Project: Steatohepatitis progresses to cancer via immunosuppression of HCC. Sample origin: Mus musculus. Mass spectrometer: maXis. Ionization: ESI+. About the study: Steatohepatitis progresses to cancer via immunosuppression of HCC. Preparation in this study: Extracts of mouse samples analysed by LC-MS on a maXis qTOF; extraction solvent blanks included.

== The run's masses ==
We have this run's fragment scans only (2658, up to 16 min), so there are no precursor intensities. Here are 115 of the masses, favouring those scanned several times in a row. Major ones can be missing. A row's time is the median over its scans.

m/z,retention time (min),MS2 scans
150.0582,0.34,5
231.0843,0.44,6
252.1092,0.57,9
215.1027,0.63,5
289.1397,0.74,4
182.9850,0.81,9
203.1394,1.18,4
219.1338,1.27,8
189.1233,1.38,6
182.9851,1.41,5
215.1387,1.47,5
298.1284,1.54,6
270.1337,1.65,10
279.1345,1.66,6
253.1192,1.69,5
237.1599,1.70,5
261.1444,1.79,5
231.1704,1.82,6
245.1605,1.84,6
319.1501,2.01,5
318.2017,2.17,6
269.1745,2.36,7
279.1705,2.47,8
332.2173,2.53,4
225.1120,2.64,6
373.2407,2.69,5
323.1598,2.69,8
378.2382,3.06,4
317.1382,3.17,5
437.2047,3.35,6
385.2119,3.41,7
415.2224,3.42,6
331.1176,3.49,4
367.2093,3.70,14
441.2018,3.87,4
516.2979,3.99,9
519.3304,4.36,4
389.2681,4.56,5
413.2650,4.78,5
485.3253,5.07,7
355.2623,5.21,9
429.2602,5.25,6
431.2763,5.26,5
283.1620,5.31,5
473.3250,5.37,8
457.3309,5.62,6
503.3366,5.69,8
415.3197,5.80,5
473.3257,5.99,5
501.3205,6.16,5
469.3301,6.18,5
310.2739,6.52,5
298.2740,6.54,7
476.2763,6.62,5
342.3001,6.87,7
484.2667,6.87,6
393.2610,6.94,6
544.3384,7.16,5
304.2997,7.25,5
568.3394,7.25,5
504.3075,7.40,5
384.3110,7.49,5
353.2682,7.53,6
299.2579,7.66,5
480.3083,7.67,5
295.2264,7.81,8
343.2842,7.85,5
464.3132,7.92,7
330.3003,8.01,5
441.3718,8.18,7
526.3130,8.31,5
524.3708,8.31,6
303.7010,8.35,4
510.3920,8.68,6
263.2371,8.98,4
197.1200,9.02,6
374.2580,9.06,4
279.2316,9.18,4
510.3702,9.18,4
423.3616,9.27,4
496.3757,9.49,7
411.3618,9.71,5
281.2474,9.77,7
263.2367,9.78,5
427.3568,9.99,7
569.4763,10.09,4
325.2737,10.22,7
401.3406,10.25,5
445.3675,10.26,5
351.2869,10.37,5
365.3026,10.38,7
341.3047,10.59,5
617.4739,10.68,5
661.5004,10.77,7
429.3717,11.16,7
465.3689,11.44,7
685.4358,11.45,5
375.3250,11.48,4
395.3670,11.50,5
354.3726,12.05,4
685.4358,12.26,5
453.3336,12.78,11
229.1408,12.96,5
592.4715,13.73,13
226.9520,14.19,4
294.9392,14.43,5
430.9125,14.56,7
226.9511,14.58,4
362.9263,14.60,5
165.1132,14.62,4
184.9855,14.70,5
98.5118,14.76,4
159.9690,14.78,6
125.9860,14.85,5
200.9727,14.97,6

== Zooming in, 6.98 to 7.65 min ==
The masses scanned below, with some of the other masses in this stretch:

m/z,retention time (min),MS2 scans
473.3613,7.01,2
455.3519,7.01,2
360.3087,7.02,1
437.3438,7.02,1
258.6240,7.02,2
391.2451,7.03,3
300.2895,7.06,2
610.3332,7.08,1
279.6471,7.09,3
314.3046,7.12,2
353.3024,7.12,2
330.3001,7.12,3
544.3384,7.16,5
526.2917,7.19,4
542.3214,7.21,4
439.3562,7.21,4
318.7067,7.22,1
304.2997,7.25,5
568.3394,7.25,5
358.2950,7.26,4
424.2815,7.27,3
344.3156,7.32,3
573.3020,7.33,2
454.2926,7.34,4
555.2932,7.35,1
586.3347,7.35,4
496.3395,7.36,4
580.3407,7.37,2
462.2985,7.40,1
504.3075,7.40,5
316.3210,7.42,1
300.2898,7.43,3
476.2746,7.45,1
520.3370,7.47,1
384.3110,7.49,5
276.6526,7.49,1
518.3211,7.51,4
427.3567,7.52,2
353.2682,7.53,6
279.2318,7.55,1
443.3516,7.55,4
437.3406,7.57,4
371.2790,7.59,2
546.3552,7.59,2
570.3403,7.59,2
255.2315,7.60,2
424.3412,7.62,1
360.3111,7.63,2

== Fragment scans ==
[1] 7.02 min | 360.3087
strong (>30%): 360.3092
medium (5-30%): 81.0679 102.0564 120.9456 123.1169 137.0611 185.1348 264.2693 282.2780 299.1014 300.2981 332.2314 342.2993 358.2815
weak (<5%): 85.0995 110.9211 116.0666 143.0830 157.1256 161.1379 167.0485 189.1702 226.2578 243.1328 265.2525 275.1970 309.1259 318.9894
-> Composition C20H42NO4+; not identified further. A better scan would help confirm this.

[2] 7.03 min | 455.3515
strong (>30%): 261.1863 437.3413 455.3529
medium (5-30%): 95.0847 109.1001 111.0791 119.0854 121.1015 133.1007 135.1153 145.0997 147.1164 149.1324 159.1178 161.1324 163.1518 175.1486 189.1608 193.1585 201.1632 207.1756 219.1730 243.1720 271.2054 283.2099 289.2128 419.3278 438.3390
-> Composition C30H47O3+; not identified further. A better scan would help confirm this. (p = 0.97).
Peaks:
m/z 95.0847 C7H11+
m/z 119.0854 C9H11+
m/z 121.1015 C9H13+
m/z 133.1007 C10H13+
m/z 147.1164 C11H15+
m/z 149.1324 C11H17+
m/z 159.1178 C12H15+
m/z 161.1324 C12H17+
m/z 175.1486 C13H19+
m/z 193.1585 C13H21O+
m/z 201.1632 C15H21+
m/z 271.2054 C19H27O+
m/z 437.3413 C30H45O2+ loss of H2O
m/z 455.3529 precursor

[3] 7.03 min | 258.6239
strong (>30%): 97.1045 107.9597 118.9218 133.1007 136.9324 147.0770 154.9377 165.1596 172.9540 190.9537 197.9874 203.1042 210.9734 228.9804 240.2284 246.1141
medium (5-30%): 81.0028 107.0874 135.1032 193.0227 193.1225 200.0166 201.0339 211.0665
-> Likely inorganic or metal-containing ion. A better scan would help confirm this. (p = 0.78)

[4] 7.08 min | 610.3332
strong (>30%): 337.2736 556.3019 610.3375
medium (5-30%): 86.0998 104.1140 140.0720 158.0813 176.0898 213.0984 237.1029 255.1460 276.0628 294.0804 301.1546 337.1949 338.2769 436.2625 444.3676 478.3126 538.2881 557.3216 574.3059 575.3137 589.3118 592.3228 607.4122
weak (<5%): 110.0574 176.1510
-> Mass differences fit 3 H2O to 556.3019. Fragments with one fitting formula: 158.0813 C7H12NO3+.

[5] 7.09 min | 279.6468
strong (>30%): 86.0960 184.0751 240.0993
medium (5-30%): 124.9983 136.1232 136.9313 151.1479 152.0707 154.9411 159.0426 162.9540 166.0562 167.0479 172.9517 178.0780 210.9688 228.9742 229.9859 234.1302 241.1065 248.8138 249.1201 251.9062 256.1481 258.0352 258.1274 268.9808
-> Not annotated.

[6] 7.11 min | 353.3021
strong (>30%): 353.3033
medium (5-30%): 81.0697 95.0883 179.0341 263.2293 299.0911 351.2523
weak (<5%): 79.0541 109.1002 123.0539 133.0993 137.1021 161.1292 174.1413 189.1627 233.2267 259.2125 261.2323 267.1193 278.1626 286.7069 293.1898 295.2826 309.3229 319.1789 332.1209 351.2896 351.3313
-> Fragments with one fitting formula: 81.0697 C6H9+, 79.0541 C6H7+.

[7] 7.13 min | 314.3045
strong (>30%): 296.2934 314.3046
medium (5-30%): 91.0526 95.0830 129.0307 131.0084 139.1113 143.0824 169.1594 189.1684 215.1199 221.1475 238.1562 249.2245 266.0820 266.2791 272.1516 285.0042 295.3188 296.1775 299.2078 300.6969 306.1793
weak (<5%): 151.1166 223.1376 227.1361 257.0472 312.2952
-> Tentative composition C19H40NO2+.

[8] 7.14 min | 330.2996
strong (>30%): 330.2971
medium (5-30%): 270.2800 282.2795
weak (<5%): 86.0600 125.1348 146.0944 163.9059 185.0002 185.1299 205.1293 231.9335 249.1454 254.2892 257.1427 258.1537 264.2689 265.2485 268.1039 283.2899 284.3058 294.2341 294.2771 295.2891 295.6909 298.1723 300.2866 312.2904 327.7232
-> Mass differences fit H2O to 312.2904, C2H4O2 to 270.2800. Ranked ion formulas (unconfirmed): C19H40NO3+ 0.74. The first would be C19H39NO3 as [M+H]+. Assuming C19H40NO3+: peaks explained: 312.2904 C19H38NO2+, 282.2795 C18H36NO+, 270.2800 C17H36NO+, 264.2689 C18H34N+, 86.0600 C4H8NO+.

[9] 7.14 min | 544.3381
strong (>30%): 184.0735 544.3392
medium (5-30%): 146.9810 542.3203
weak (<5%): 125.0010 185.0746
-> C28H51NO7P+; most likely C28H50NO7P as [M+H]+. No structure assigned. A better scan would help confirm this. (p = 0.84).
Peaks:
m/z 184.0735 C5H15NO4P+
m/z 544.3392 precursor

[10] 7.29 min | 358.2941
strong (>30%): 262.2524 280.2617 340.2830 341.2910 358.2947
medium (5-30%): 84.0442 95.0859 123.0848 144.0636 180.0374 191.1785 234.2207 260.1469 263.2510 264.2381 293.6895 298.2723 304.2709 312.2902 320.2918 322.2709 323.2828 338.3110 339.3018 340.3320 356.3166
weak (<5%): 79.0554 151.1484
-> Composition C20H40NO4+; not identified further.

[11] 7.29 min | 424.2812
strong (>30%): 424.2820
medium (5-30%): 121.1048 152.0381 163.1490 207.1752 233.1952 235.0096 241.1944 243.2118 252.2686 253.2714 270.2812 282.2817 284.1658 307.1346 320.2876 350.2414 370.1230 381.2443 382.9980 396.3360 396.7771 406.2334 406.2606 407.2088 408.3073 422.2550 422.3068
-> Tentative composition C20H43NO6P+. A better scan would help confirm this.

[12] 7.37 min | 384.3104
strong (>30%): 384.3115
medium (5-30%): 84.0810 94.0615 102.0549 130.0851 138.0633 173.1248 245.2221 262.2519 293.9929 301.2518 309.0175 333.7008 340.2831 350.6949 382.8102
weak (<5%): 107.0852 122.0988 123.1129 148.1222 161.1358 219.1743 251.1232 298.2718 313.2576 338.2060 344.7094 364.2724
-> Tentative composition C22H42NO4+.

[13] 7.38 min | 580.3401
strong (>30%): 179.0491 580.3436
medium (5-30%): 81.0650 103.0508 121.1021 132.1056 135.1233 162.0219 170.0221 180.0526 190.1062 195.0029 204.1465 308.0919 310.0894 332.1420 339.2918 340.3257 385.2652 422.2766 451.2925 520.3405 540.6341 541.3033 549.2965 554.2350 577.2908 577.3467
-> Tentative composition C30H50N3O6S+. A better scan would help confirm this. (p = 0.73).
Ranked candidates for C30H49N3O6S [M+H]+:
CC(C)=CCCC(C)=CCCC(C)=CCCC(C)=CCNC(CCC(=O)NC(CS)C(=O)NCC(=O)O)C(=O)O (24%)
CC(C)=CCCC(C)=CCCC(C)=CCCC(C)=CCSCC(NC(=O)CCC(N)C(=O)O)C(=O)NCC(=O)O (17%)
something else (59%)
Peaks:
m/z 103.0508 C3H7N2O2+
m/z 121.1021 C9H13+
m/z 162.0219 C5H8NO3S+
m/z 310.0894 C18H16NO2S+
m/z 332.1420 C17H22N3O2S+
m/z 339.2918 C24H37N+•
m/z 385.2652 C27H33N2+
m/z 451.2925 C25H41NO6+•
m/z 580.3436 precursor

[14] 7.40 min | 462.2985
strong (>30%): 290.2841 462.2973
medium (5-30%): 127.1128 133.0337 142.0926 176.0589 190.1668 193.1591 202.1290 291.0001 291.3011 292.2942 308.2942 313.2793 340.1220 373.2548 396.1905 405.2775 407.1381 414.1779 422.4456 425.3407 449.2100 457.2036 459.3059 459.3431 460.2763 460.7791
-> Tentative composition C23H45NO6P+. A better scan would help confirm this.

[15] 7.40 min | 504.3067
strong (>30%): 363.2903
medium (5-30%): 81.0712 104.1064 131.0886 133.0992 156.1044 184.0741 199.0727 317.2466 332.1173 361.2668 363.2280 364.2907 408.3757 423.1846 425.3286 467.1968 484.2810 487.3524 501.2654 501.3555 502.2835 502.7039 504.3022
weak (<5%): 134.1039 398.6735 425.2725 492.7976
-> Tentative composition C25H47NO7P+. (p = 0.75).
Peaks:
m/z 104.1064 C5H14NO+
m/z 184.0741 C5H15NO4P+
m/z 199.0727 C6H16O5P+
m/z 317.2466 C21H33O2+
m/z 363.2903 C23H39O3+

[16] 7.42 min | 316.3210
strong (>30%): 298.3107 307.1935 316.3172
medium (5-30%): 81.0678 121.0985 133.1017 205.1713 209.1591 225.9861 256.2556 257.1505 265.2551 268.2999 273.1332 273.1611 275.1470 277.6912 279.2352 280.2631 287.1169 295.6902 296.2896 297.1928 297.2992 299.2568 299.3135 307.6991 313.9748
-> Mass differences fit H2O to 298.3107.

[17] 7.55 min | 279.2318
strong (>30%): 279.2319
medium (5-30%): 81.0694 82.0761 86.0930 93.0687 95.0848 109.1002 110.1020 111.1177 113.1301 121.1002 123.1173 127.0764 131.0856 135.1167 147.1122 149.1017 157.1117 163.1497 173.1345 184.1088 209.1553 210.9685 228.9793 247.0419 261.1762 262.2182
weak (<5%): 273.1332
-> Composition C18H31O2+; not identified further.

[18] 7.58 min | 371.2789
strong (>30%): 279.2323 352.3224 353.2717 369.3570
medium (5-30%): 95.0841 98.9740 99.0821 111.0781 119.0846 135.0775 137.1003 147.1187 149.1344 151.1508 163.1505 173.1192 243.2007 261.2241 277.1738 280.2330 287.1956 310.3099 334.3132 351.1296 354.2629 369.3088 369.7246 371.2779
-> Composition C21H39O5+; not identified further. Much of the strong signal is not assigned to this ion.

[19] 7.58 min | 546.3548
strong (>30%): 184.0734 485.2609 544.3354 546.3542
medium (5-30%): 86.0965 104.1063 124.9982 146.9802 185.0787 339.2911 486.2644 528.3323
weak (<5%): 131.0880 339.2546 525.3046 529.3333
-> Composition C28H53NO7P+; not identified further. A better scan would help confirm this.

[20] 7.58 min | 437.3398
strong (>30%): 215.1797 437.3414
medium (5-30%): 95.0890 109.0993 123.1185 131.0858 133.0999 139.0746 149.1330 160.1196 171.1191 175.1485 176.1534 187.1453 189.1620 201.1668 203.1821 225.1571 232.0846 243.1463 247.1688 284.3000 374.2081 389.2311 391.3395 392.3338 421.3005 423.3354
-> Tentative composition C30H45O2+.

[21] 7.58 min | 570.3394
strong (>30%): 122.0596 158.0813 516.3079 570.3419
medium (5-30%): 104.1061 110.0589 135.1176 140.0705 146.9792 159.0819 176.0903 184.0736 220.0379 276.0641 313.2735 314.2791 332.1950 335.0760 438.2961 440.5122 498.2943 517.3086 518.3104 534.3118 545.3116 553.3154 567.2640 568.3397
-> Mass differences fit 3 H2O to 516.3079, C5H8O4 to 438.2961. Fragments with one fitting formula: 158.0813 C7H12NO3+, 140.0705 C7H10NO2+.

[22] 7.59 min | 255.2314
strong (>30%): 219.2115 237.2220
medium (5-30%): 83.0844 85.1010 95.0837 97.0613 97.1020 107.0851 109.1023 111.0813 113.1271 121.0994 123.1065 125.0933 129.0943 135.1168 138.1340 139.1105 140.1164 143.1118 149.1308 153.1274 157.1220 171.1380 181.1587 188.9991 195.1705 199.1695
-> Composition C16H31O2+; not identified further. A better scan would help confirm this. (p = 0.97).
Ranked candidates for C16H30O2 [M+H]+:
5-hexadecanolide, CCCCCCCCCCCC1CCCC(=O)O1 (13%)
something else (87%)
Peaks:
m/z 85.1010 C6H13+
m/z 97.1020 C7H13+
m/z 107.0851 C8H11+
m/z 111.0813 C7H11O+
m/z 135.1168 C10H15+
m/z 153.1274 C10H17O+
m/z 157.1220 C9H17O2+ loss of C7H14
m/z 171.1380 C10H19O2+ loss of C6H12
m/z 181.1587 C12H21O+ loss of C4H10O
m/z 199.1695 C12H23O2+ loss of C4H8
m/z 219.2115 C16H27+ loss of 2 H2O
m/z 237.2220 C16H29O+ loss of H2O

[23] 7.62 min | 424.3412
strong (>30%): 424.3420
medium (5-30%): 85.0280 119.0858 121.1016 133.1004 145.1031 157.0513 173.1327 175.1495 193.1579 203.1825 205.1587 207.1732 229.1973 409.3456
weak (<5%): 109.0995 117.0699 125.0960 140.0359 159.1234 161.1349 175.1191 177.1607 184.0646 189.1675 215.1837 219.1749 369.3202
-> Tentative composition C25H46NO4+.

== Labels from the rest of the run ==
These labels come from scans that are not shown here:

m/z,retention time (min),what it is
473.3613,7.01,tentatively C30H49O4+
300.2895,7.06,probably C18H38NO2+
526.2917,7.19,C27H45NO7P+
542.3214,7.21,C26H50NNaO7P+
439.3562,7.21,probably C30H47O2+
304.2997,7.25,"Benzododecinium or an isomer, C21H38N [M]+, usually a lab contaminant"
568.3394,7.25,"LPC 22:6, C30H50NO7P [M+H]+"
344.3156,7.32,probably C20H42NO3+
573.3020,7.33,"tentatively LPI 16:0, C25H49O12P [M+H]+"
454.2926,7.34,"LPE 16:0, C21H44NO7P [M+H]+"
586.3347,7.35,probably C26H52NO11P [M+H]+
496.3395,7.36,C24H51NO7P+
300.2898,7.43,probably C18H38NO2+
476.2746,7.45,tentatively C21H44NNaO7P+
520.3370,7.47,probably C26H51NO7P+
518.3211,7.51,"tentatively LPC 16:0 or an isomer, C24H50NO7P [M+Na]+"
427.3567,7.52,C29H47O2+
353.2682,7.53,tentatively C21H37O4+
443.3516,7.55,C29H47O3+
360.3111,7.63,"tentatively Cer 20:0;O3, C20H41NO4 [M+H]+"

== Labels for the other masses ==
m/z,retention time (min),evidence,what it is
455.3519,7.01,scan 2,probably C30H47O3+
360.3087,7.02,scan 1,probably C20H42NO4+
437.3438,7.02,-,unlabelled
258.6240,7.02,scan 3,probably an inorganic or metal-containing ion
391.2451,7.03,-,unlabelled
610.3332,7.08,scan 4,unlabelled
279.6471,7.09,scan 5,unlabelled
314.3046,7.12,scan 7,tentatively C19H40NO2+
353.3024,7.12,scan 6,unlabelled
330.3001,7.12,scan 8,unlabelled
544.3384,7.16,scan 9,probably C28H50NO7P [M+H]+
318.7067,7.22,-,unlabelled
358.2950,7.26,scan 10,probably C20H40NO4+
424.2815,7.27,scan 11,tentatively C20H43NO6P+
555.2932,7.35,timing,probably [M+H-H2O]+ of the molecule that gives 573.3020 (tentatively LPI 16:0)
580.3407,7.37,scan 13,tentatively C30H50N3O6S+
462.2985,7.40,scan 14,tentatively C23H45NO6P+
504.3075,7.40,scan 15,tentatively C25H47NO7P+
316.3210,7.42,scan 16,unlabelled
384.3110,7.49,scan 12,tentatively C22H42NO4+
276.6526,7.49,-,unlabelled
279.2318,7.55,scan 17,probably C18H31O2+
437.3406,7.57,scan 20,tentatively C30H45O2+
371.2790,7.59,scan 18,probably C21H39O5+ (the spectrum may be mixed)
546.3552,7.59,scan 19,probably C28H53NO7P+
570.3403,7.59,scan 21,unlabelled
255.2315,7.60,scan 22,probably C16H31O2+
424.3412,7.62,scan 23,tentatively C25H46NO4+

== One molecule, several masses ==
- At 7.33 min, 2 masses probably come from one molecule, tentatively LPI 16:0 (C25H49O12P): 573.3020 [M+H]+ and 555.2932 [M+H-H2O]+.